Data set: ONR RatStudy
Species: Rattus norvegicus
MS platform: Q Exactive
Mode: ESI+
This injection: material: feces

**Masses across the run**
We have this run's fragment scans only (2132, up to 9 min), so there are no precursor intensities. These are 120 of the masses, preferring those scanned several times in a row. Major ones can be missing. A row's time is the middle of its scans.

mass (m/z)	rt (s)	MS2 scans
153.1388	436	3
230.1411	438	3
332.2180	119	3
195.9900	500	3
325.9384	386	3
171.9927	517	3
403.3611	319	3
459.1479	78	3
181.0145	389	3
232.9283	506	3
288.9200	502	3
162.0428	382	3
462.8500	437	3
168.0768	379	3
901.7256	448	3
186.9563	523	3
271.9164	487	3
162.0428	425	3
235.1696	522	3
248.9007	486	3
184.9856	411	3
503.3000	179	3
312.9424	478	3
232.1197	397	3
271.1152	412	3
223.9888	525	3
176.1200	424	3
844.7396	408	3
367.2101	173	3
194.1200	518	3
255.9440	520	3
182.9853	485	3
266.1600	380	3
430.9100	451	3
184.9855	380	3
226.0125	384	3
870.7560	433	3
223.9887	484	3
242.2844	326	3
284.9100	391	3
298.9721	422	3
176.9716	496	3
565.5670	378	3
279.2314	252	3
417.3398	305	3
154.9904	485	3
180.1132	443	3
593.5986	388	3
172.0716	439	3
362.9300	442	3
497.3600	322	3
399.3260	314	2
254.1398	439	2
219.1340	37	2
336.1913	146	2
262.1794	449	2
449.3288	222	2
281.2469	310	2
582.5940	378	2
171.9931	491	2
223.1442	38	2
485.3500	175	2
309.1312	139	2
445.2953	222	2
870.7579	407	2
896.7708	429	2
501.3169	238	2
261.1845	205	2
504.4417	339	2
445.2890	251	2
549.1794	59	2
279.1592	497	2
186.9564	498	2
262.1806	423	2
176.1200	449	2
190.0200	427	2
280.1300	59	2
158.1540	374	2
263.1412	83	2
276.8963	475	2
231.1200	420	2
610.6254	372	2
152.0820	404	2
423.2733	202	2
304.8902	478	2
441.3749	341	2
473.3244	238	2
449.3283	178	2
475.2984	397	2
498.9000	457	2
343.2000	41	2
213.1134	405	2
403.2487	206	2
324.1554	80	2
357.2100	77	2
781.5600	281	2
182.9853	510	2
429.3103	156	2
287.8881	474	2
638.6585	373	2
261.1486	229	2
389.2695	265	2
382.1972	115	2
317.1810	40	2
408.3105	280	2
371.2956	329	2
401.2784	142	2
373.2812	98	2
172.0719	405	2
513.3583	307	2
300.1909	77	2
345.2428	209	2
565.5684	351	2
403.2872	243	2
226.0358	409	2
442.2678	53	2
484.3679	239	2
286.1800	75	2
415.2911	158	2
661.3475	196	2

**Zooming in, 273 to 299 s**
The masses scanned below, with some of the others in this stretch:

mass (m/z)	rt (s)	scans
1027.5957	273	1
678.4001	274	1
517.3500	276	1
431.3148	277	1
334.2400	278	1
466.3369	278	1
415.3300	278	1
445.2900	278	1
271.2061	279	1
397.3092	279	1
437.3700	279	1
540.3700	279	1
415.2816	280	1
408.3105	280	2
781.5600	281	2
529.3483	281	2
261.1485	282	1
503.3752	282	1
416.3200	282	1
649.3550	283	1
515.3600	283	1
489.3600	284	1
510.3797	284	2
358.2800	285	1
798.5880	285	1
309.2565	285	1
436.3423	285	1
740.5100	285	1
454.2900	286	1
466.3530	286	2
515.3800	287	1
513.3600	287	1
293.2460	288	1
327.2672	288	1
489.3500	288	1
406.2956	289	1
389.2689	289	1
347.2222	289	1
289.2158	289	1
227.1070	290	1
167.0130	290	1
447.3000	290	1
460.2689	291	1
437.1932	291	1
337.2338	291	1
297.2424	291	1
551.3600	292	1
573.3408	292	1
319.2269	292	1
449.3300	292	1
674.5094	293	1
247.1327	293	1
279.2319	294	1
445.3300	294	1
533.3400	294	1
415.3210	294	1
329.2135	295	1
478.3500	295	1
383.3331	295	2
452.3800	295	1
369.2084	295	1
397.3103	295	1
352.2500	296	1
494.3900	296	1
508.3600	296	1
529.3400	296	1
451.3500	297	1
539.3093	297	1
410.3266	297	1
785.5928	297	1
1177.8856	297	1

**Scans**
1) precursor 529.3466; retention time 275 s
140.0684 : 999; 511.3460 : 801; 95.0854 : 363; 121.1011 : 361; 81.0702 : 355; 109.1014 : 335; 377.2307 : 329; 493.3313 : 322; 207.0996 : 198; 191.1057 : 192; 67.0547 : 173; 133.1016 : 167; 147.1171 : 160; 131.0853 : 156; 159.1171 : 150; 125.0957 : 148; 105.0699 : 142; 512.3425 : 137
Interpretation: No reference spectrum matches. No confident formula. Low-mass fragments fit 159.1171 C12H15+, 147.1171 C11H15+, 133.1016 C10H13+, 131.0853 C10H11+, 121.1011 C9H13+, 109.1014 C8H13+, 105.0699 C8H9+, 95.0854 C7H11+, 81.0702 C6H9+, 67.0547 C5H7+.

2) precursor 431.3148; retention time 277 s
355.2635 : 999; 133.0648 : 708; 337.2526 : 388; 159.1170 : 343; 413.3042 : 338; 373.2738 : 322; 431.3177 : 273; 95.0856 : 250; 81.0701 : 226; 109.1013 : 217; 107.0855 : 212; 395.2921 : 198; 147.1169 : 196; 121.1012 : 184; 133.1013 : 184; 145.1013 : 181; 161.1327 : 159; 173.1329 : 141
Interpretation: Tentatively CC(CCC(=O)OCCCO)C1CCC2C3C(O)C(O)C4CC(O)CCC4(C)C3CCC12C or a related isomer (C27H46O6, [M+H-2H2O]+). Estimated probability 0.56. Likely class: Steroids and steroid derivatives.
Chance of each structure for C27H46O6 [M+H-2H2O]+:
  CC(CCC(=O)OCCCO)C1CCC2C3C(O)C(O)C4CC(O)CCC4(C)C3CCC12C (13%)
  not listed (87%)
Peaks:
  431.3177 C27H43O4+ precursor
  413.3042 C27H41O3+ loss of H2O
  373.2738 C24H37O3+ loss of C3H6O
  355.2635 C24H35O2+ loss of C3H8O2
  337.2526 C24H33O+
  173.1329 C13H17+
  161.1327 C12H17+
  159.1170 C12H15+
  147.1169 C11H15+
  145.1013 C11H13+
  133.1013 C10H13+
  133.0648 C9H9O+
  121.1012 C9H13+
  109.1013 C8H13+
  107.0855 C8H11+
  95.0856 C7H11+
  81.0701 C6H9+

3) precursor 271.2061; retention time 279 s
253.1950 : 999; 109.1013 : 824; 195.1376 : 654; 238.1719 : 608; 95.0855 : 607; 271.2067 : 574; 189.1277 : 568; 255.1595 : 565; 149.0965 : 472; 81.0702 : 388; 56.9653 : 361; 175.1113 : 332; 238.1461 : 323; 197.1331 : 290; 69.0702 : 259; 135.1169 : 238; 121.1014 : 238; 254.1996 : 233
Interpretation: C19H27O+; most likely C19H28O2 as [M+H-H2O]+. No structure assigned. A better scan would help confirm this. Estimated probability 0.74.
Chance of each structure for C19H28O2 [M+H-H2O]+:
  18-Norabieta-8,11,13-triene-4,15-diol, CC(C)(O)c1ccc2c(c1)CCC1C(C)(O)CCCC21C (19%)
  not listed (81%)
Peaks:
  271.2067 C19H27O+ precursor
  253.1950 C19H25+ loss of H2O
  238.1719 C18H22+•
  197.1331 C15H17+ loss of C4H10O
  189.1277 C13H17O+ loss of C6H10
  175.1113 C12H15O+ loss of C7H12
  149.0965 C10H13O+ loss of C9H14
  135.1169 C10H15+ loss of C9H12O
  121.1014 C9H13+ loss of C10H14O
  109.1013 C8H13+ loss of C11H14O
  95.0855 C7H11+ loss of C12H16O
  81.0702 C6H9+ loss of C13H18O
  69.0702 C5H9+

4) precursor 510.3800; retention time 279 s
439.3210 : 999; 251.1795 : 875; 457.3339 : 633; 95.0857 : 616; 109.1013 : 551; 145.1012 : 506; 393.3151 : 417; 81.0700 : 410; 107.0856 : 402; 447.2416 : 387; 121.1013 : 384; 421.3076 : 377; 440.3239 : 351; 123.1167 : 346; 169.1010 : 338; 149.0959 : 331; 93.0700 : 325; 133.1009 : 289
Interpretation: Ion formula probably C29H52NO6+. Estimated probability 0.83.
Peaks:
  457.3339 C29H45O4+ loss of 2 H2O + NH3
  439.3210 C29H43O3+
  393.3151 C28H41O+
  251.1795 C19H23+
  169.1010 C13H13+
  149.0959 C10H13O+
  145.1012 C11H13+
  133.1009 C10H13+
  123.1167 C9H15+
  121.1013 C9H13+
  109.1013 C8H13+
  107.0856 C8H11+
  95.0857 C7H11+
  93.0700 C7H9+
  81.0700 C6H9+

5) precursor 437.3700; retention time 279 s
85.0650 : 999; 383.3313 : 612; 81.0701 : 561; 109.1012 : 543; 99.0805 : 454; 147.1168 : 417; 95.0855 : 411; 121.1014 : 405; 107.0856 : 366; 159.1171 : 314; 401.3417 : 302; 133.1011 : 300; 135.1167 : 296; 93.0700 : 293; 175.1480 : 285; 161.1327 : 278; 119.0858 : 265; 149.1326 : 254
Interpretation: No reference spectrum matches. No confident formula. Low-mass fragments fit 161.1327 C12H17+, 159.1171 C12H15+, 149.1326 C11H17+, 147.1168 C11H15+, 135.1167 C10H15+, 133.1011 C10H13+, 121.1014 C9H13+, 119.0858 C9H11+, 109.1012 C8H13+, 107.0856 C8H11+, 95.0855 C7H11+, 93.0700 C7H9+, 81.0701 C6H9+.

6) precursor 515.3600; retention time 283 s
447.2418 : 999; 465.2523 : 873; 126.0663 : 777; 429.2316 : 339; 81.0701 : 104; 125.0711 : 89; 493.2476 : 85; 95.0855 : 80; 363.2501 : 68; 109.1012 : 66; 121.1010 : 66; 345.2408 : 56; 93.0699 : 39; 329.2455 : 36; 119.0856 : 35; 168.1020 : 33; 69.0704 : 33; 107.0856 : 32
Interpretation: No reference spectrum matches. No confident formula. Low-mass fragments fit 121.1010 C9H13+, 109.1012 C8H13+, 95.0855 C7H11+, 81.0701 C6H9+.

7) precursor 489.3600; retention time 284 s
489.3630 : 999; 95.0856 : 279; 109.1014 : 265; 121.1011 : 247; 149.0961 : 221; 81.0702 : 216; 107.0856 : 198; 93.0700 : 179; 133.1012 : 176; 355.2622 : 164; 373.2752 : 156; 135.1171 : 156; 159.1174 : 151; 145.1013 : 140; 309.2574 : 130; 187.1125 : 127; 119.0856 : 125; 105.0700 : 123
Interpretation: Level 3: related to the [M+H]+ ion of 11-Keto-beta-boswellic acid, CC1CCC2(C)CCC3(C)C(=C2C1C)CC(=O)C1C2(C)CCC(O)C(C)(C(=O)O)C2CCC13C, with +H2O (+18.0106 Da). That gives C30H49O5+. The formula is firmer than the structure.
Peaks:
  489.3630 C30H49O5+ precursor
  159.1174 C12H15+
  149.0961 C10H13O+
  145.1013 C11H13+
  135.1171 C10H15+
  133.1012 C10H13+
  121.1011 C9H13+
  119.0856 C9H11+
  109.1014 C8H13+
  107.0856 C8H11+
  105.0700 C8H9+
  95.0856 C7H11+
  93.0700 C7H9+
  81.0702 C6H9+

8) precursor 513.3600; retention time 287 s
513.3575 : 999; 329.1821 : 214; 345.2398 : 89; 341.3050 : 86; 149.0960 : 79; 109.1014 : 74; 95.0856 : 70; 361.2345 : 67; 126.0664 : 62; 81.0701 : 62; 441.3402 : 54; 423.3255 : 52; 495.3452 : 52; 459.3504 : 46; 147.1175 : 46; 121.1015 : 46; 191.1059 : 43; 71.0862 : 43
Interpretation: Ion formula probably C32H49O5+. Estimated probability 0.55.
Chance of each structure for C32H48O5 [M+H]+:
  AKBA, CC(=O)OC1CCC2(C)C(CCC3(C)C2C(=O)C=C2C4C(C)C(C)CCC4(C)CCC23C)C1(C)C(=O)O (23%)
  CC(=O)OC1CCC2(C)C(CCC3C4(C)CCC5(C)CCC(C)C(C)C5C4=CC(=O)C32C)C1(C)C(=O)O (6%)
  not listed (71%)
Peaks:
  513.3575 C32H49O5+ precursor
  495.3452 C32H47O4+ loss of H2O
  423.3255 C29H43O2+ loss of C3H6O3
  341.3050 C21H41O3+ loss of C11H8O2
  191.1059 C12H15O2+
  149.0960 C10H13O+
  147.1175 C11H15+
  121.1015 C9H13+
  109.1014 C8H13+
  95.0856 C7H11+
  81.0701 C6H9+
  71.0862 C5H11+

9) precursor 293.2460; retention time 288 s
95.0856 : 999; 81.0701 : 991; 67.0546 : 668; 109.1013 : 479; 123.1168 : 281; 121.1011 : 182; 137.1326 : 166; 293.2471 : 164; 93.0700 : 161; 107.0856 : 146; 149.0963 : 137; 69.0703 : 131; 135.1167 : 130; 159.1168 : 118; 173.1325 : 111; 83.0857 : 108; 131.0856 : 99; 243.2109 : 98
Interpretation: Ion formula probably C19H33O2+. A better scan would help confirm this. Estimated probability 0.70.
Peaks:
  293.2471 C19H33O2+ precursor
  243.2109 C18H27+
  159.1168 C12H15+
  149.0963 C10H13O+ loss of C9H20O
  137.1326 C10H17+ loss of C9H16O2
  135.1167 C10H15+ loss of C9H18O2
  131.0856 C10H11+
  123.1168 C9H15+ loss of C10H18O2
  121.1011 C9H13+ loss of C10H20O2
  109.1013 C8H13+ loss of C11H20O2
  107.0856 C8H11+ loss of C11H22O2
  95.0856 C7H11+ loss of C12H22O2
  93.0700 C7H9+
  83.0857 C6H11+
  81.0701 C6H9+
  69.0703 C5H9+
  67.0546 C5H7+

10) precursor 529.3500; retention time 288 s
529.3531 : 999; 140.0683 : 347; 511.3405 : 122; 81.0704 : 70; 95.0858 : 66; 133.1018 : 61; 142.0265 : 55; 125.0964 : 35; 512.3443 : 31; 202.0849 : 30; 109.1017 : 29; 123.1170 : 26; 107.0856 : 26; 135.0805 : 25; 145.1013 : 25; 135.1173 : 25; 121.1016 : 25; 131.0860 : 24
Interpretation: C30H50NaO6+; most likely C30H50O6 as [M+Na]+. No structure assigned. Estimated probability 0.92.
Peaks:
  529.3531 C30H50NaO6+ precursor
  511.3405 C30H48NaO5+ loss of H2O
  145.1013 C11H13+
  142.0265 C6H6O4+•
  135.1173 C10H15+
  135.0805 C9H11O+
  133.1018 C10H13+
  131.0860 C10H11+
  125.0964 C8H13O+
  123.1170 C9H15+
  121.1016 C9H13+
  109.1017 C8H13+
  107.0856 C8H11+
  95.0858 C7H11+
  81.0704 C6H9+

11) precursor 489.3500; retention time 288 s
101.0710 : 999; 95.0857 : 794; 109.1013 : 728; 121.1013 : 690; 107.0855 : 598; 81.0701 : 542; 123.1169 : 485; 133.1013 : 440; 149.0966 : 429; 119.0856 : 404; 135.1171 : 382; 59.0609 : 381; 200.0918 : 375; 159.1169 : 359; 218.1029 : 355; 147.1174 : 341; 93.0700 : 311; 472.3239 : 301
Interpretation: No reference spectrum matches. No confident formula. Mass differences fit NH3 to 472.3239. Low-mass fragments fit 159.1169 C12H15+, 149.0966 C10H13O+, 147.1174 C11H15+, 135.1171 C10H15+, 133.1013 C10H13+, 123.1169 C9H15+, 121.1013 C9H13+, 119.0856 C9H11+, 109.1013 C8H13+, 107.0855 C8H11+, 101.0710 C4H9N2O+, 95.0857 C7H11+, 93.0700 C7H9+, 81.0701 C6H9+, 59.0609 C2H7N2+.

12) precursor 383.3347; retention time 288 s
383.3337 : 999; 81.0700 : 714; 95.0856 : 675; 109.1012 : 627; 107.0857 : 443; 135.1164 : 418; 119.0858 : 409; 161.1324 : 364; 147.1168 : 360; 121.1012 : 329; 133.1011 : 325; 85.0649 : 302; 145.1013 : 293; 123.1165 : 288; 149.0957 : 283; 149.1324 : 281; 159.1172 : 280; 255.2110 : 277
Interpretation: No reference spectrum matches. Tentative formulas, best first: C24H47OS+ 0.54. If C24H47OS+: assigned product ions: 161.1324 C12H17+, 149.1324 C11H17+, 147.1168 C11H15+, 135.1164 C10H15+, 133.1011 C10H13+, 123.1165 C9H15+, 121.1012 C9H13+, 119.0858 C9H11+, 109.1012 C8H13+, 107.0857 C8H11+, 95.0856 C7H11+, 85.0649 C5H9O+, 81.0700 C6H9+.

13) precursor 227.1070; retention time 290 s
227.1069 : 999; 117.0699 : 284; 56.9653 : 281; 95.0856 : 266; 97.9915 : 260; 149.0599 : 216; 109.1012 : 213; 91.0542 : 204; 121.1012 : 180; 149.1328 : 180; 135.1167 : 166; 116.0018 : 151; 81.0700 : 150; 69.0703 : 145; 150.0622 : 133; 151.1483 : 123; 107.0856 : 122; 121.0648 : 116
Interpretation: Ion formula probably C15H15O2+.

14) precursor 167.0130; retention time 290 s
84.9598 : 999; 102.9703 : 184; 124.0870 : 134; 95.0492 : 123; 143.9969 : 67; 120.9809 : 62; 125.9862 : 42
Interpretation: Reads as inorganic or metal-containing ion. Estimated probability 0.80.

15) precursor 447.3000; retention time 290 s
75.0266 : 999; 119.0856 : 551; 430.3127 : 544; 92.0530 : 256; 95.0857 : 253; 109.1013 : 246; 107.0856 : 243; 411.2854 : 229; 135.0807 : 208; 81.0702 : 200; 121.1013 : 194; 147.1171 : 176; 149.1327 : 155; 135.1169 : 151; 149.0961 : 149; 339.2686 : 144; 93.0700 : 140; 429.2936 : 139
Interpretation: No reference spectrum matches. No confident formula. Low-mass fragments fit 149.1327 C11H17+, 147.1171 C11H15+, 135.1169 C10H15+, 121.1013 C9H13+, 119.0856 C9H11+, 109.1013 C8H13+, 107.0856 C8H11+, 95.0857 C7H11+, 93.0700 C7H9+, 81.0702 C6H9+.

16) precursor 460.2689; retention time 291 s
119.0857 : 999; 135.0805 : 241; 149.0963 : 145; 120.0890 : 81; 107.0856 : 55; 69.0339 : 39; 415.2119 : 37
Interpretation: Ion formula probably C26H38NO6+. A better scan would help confirm this. Estimated probability 0.79.
Peaks:
  149.0963 C10H13O+
  135.0805 C9H11O+
  119.0857 C9H11+
  107.0856 C8H11+

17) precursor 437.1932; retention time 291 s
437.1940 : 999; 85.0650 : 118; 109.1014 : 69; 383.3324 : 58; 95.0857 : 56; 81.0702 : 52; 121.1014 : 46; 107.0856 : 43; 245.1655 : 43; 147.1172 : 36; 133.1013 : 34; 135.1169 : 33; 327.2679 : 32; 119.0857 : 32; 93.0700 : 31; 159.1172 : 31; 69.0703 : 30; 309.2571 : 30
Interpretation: Ion formula probably C24H30NaO6+. Estimated probability 0.53.
Peaks:
  437.1940 C24H30NaO6+ precursor
  159.1172 C12H15+
  147.1172 C11H15+
  135.1169 C10H15+
  133.1013 C10H13+
  121.1014 C9H13+
  119.0857 C9H11+
  109.1014 C8H13+
  107.0856 C8H11+
  95.0857 C7H11+
  93.0700 C7H9+
  85.0650 C5H9O+
  81.0702 C6H9+
  69.0703 C5H9+

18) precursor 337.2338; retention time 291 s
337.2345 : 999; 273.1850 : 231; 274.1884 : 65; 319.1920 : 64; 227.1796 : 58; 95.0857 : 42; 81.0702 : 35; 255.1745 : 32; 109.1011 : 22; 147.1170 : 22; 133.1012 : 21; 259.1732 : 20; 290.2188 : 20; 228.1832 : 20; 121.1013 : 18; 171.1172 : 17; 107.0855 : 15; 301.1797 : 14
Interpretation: Ion formula C18H34NaO4+; adduct and structure open. This ion alone may not settle the call.

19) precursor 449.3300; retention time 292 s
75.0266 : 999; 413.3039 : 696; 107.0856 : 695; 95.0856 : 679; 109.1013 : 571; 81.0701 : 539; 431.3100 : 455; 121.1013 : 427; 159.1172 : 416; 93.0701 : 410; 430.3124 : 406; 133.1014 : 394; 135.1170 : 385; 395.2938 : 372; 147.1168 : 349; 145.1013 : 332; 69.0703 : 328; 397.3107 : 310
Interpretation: Ion formula C27H45O5+; adduct and structure open. Estimated probability 0.99. Likely class: Steroids and steroid derivatives.
Peaks:
  413.3039 C27H41O3+ loss of 2 H2O
  395.2938 C27H39O2+ loss of 3 H2O
  159.1172 C12H15+
  147.1168 C11H15+
  145.1013 C11H13+
  135.1170 C10H15+
  133.1014 C10H13+
  121.1013 C9H13+
  109.1013 C8H13+
  107.0856 C8H11+
  95.0856 C7H11+
  93.0701 C7H9+
  81.0701 C6H9+
  69.0703 C5H9+

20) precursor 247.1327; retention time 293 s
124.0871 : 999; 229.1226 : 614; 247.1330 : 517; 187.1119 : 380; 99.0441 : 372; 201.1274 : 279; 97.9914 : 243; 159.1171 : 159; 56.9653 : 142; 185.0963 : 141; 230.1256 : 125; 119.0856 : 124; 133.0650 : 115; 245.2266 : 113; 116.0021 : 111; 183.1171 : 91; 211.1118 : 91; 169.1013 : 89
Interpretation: Ion formula C15H19O3+; adduct and structure open. Estimated probability 1.00.
Peaks:
  247.1330 C15H19O3+ precursor
  229.1226 C15H17O2+ loss of H2O
  211.1118 C15H15O+ loss of 2 H2O
  201.1274 C14H17O+ loss of CH2O2
  187.1119 C13H15O+ loss of C2H4O2
  185.0963 C13H13O+ loss of C2H6O2
  183.1171 C14H15+ loss of CH2O2 + H2O
  169.1013 C13H13+ loss of C2H6O3
  159.1171 C12H15+ loss of C3H4O3
  133.0650 C9H9O+ loss of C6H10O2
  119.0856 C9H11+ loss of C6H8O3
  99.0441 C5H7O2+ loss of C10H12O

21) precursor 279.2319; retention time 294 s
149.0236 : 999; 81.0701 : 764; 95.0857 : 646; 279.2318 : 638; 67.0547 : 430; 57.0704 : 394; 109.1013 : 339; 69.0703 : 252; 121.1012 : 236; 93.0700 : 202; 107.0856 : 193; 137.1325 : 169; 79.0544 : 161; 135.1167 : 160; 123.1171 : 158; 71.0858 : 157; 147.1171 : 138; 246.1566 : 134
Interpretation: Ion formula C18H31O2+; adduct and structure open. Estimated probability 1.00.
Peaks:
  279.2318 C18H31O2+ precursor
  147.1171 C11H15+ loss of C7H16O2
  137.1325 C10H17+ loss of C8H14O2
  135.1167 C10H15+ loss of C8H16O2
  123.1171 C9H15+ loss of C9H16O2
  121.1012 C9H13+ loss of C9H18O2
  109.1013 C8H13+ loss of C10H18O2
  107.0856 C8H11+ loss of C10H20O2
  95.0857 C7H11+ loss of C11H20O2
  93.0700 C7H9+ loss of C11H22O2
  81.0701 C6H9+ loss of C12H22O2
  79.0544 C6H7+
  71.0858 C5H11+
  69.0703 C5H9+
  67.0547 C5H7+
  57.0704 C4H9+

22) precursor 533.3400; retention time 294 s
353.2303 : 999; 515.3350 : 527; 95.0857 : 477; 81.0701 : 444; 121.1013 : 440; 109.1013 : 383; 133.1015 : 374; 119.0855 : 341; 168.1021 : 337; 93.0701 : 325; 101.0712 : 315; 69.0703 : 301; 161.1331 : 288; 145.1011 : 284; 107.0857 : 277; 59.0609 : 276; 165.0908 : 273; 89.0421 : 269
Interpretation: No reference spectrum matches. No confident formula. Low-mass fragments fit 161.1331 C12H17+, 145.1011 C11H13+, 133.1015 C10H13+, 121.1013 C9H13+, 119.0855 C9H11+, 109.1013 C8H13+, 107.0857 C8H11+, 101.0712 C4H9N2O+, 95.0857 C7H11+, 93.0701 C7H9+, 81.0701 C6H9+, 69.0703 C5H9+, 59.0609 C2H7N2+.

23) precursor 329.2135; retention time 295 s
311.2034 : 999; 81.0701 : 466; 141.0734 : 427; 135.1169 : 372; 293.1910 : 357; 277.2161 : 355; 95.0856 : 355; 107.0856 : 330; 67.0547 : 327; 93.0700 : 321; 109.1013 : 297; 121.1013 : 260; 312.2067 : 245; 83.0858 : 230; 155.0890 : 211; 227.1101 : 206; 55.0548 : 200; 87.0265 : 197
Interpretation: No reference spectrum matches. Tentative formulas, best first: C18H33O3S+ 0.29. Mass differences fit H2O to 311.2034. Low-mass fragments fit 135.1169 C10H15+, 121.1013 C9H13+, 109.1013 C8H13+, 107.0856 C8H11+, 95.0856 C7H11+, 93.0700 C7H9+, 83.0858 C6H11+, 81.0701 C6H9+, 67.0547 C5H7+, 55.0548 C4H7+.

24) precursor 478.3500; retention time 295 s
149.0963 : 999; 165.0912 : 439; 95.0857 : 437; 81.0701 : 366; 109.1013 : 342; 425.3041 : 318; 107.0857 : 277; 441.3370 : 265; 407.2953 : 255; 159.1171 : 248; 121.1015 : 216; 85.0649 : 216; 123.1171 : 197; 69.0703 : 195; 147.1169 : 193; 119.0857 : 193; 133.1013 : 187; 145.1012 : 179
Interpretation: C28H48NO5+; most likely C28H44O5 as [M+NH4]+. No structure assigned. Estimated probability 0.74.
Peaks:
  425.3041 C28H41O3+ loss of 2 H2O + NH3
  407.2953 C28H39O2+
  165.0912 C10H13O2+
  159.1171 C12H15+
  149.0963 C10H13O+
  147.1169 C11H15+
  145.1012 C11H13+
  133.1013 C10H13+
  123.1171 C9H15+
  121.1015 C9H13+
  119.0857 C9H11+
  109.1013 C8H13+
  107.0857 C8H11+
  95.0857 C7H11+
  85.0649 C5H9O+
  81.0701 C6H9+
  69.0703 C5H9+

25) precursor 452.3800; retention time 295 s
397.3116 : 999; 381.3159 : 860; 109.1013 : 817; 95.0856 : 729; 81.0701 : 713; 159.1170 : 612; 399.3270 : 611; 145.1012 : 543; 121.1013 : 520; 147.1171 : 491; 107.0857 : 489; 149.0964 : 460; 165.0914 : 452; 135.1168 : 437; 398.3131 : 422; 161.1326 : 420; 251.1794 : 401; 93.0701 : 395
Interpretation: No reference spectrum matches. No confident formula. Low-mass fragments fit 161.1326 C12H17+, 159.1170 C12H15+, 149.0964 C10H13O+, 147.1171 C11H15+, 145.1012 C11H13+, 135.1168 C10H15+, 121.1013 C9H13+, 109.1013 C8H13+, 107.0857 C8H11+, 95.0856 C7H11+, 93.0701 C7H9+, 81.0701 C6H9+.

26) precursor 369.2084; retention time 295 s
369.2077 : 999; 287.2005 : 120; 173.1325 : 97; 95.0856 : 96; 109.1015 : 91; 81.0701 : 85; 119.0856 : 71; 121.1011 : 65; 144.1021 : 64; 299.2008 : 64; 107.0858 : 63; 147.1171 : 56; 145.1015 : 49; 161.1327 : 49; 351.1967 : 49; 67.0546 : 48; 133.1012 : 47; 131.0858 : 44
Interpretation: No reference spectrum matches. No confident formula. Mass differences fit H2O to 351.1967. Low-mass fragments fit 173.1325 C13H17+, 161.1327 C12H17+, 147.1171 C11H15+, 145.1015 C11H13+, 133.1012 C10H13+, 131.0858 C10H11+, 121.1011 C9H13+, 119.0856 C9H11+, 109.1015 C8H13+, 107.0858 C8H11+, 95.0856 C7H11+, 81.0701 C6H9+, 67.0546 C5H7+.

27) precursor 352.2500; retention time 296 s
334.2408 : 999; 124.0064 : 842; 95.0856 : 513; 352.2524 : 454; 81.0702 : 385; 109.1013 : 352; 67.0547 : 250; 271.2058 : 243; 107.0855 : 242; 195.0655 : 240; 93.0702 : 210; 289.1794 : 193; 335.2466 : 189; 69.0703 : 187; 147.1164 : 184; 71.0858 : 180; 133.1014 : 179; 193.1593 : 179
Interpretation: C17H38NO4S+; most likely C17H37NO4S as [M+H]+. No structure assigned. Estimated probability 0.88.
Peaks:
  352.2524 C17H38NO4S+ precursor
  334.2408 C17H36NO3S+ loss of H2O
  193.1593 C13H21O+
  147.1164 C11H15+
  133.1014 C10H13+
  124.0064 C2H6NO3S+
  109.1013 C8H13+
  107.0855 C8H11+
  95.0856 C7H11+
  93.0702 C7H9+
  81.0702 C6H9+
  71.0858 C5H11+
  69.0703 C5H9+
  67.0547 C5H7+

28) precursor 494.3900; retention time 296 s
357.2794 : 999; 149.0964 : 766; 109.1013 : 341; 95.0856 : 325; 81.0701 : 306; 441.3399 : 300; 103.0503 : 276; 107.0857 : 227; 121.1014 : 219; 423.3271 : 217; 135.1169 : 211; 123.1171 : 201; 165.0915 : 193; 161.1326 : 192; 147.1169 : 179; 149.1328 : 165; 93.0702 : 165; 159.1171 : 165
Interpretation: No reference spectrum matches. No confident formula. Low-mass fragments fit 161.1326 C12H17+, 159.1171 C12H15+, 149.1328 C11H17+, 147.1169 C11H15+, 135.1169 C10H15+, 123.1171 C9H15+, 121.1014 C9H13+, 109.1013 C8H13+, 107.0857 C8H11+, 103.0503 C3H7N2O2+, 95.0856 C7H11+, 93.0702 C7H9+, 81.0701 C6H9+.

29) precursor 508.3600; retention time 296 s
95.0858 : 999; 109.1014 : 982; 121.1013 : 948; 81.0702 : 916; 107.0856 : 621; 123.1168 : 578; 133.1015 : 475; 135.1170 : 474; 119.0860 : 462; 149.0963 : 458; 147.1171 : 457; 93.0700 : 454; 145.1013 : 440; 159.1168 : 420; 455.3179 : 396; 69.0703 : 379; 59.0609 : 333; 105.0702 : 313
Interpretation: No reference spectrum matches. No confident formula. Low-mass fragments fit 159.1168 C12H15+, 147.1171 C11H15+, 145.1013 C11H13+, 135.1170 C10H15+, 133.1015 C10H13+, 123.1168 C9H15+, 121.1013 C9H13+, 119.0860 C9H11+, 109.1014 C8H13+, 107.0856 C8H11+, 105.0702 C8H9+, 95.0858 C7H11+, 93.0700 C7H9+, 81.0702 C6H9+, 69.0703 C5H9+, 59.0609 C2H7N2+.

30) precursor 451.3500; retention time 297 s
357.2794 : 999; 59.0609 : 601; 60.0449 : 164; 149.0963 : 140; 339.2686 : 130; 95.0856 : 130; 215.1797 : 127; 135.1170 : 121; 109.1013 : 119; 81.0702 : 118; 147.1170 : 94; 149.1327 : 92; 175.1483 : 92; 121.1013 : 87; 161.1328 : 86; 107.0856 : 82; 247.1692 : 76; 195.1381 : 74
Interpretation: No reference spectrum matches. No confident formula. Low-mass fragments fit 161.1328 C12H17+, 149.1327 C11H17+, 147.1170 C11H15+, 135.1170 C10H15+, 121.1013 C9H13+, 109.1013 C8H13+, 107.0856 C8H11+, 95.0856 C7H11+, 81.0702 C6H9+, 60.0449 C2H6NO+, 59.0609 C2H7N2+.

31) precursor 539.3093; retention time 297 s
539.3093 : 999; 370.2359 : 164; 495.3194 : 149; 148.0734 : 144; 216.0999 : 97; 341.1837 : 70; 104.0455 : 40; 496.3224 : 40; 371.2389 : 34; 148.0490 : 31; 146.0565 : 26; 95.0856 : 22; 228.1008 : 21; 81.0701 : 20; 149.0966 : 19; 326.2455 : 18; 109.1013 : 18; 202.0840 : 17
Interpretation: C29H44N2NaO6+; most likely C29H44N2O6 as [M+Na]+. No structure assigned. Estimated probability 0.74.
Peaks:
  539.3093 C29H44N2NaO6+ precursor
  495.3194 C28H44N2NaO4+ loss of CO2
  341.1837 C18H26N2NaO3+ loss of C11H18O3
  326.2455 C20H33NNaO+
  216.0999 C11H15NNaO2+
  202.0840 C10H13NNaO2+
  149.0966 C10H13O+
  148.0734 C7H11NNaO+
  109.1013 C8H13+
  95.0856 C7H11+
  81.0701 C6H9+

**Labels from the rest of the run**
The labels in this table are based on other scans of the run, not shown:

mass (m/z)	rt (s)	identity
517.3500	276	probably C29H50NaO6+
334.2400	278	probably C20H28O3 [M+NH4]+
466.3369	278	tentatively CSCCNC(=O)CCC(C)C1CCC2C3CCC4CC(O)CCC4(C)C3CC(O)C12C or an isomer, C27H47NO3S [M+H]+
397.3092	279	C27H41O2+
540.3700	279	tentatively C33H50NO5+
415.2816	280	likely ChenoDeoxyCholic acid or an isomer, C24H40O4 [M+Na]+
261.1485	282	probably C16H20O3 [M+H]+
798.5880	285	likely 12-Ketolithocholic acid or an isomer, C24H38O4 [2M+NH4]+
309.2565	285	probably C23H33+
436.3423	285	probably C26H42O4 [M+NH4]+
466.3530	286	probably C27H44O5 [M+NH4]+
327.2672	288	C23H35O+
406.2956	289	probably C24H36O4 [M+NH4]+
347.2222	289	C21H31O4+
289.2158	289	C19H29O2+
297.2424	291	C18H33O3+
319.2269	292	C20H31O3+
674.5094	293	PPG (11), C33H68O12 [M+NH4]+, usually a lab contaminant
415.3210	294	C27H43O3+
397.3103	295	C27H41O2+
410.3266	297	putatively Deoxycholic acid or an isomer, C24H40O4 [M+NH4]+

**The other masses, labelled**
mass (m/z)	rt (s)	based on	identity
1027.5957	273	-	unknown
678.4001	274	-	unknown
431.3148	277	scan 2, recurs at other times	tentatively CC(CCC(=O)OCCCO)C1CCC2C3C(O)C(O)C4CC(O)CCC4(C)C3CCC12C or an isomer, C27H46O6 [M+H-2H2O]+ (perhaps background, or a peak's tail)
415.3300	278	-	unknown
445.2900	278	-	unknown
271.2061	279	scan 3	probably C19H28O2 [M+H-H2O]+
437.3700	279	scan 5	unknown
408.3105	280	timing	probably [M+NH4]+ of the molecule that gives 798.5880 (likely 12-Ketolithocholic acid or an isomer)
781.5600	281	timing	probably [2M+H]+ of the molecule that gives 798.5880 (likely 12-Ketolithocholic acid or an isomer)
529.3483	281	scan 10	probably C30H50O6 [M+Na]+
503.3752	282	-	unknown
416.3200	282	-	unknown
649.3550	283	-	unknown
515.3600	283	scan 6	unknown
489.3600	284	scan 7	C30H49O5+
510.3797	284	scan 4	tentatively C29H52NO6+
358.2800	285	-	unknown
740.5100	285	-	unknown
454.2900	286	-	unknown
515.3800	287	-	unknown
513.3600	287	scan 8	tentatively C32H49O5+
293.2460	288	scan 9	tentatively C19H33O2+
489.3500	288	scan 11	unknown
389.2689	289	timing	probably [M+H]+ of the molecule that gives 406.2956 (C24H36O4)
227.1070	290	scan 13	tentatively C15H15O2+
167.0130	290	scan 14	probably an inorganic or metal-containing ion
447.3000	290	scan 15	unknown
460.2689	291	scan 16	tentatively C26H38NO6+
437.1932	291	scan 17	tentatively C24H30NaO6+
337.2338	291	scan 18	probably C18H34NaO4+
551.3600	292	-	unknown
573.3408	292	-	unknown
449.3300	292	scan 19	C27H45O5+
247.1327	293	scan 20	C15H19O3+
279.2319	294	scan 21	C18H31O2+
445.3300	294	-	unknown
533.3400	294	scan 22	unknown
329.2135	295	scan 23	unknown
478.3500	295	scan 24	probably C28H44O5 [M+NH4]+
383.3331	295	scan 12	unknown
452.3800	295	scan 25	unknown
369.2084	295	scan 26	unknown
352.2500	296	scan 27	probably C17H37NO4S [M+H]+
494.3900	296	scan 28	unknown
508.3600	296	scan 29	unknown
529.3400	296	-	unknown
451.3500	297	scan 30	unknown
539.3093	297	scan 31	probably C29H44N2O6 [M+Na]+
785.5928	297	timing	probably [2M+H]+ of the molecule that gives 410.3266 (putatively Deoxycholic acid or an isomer)
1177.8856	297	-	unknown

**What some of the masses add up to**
- At 285 s, 3 masses probably come from one molecule, likely 12-Ketolithocholic acid or an isomer (C24H38O4): 798.5880 [2M+NH4]+, 408.3105 [M+NH4]+ and 781.5600 [2M+H]+.
- At 289 s, 2 masses probably come from one molecule, C24H36O4: 406.2956 [M+NH4]+ and 389.2689 [M+H]+.
- At 297 s, 2 masses probably come from one molecule, putatively Deoxycholic acid or an isomer (C24H40O4): 410.3266 [M+NH4]+ and 785.5928 [2M+H]+.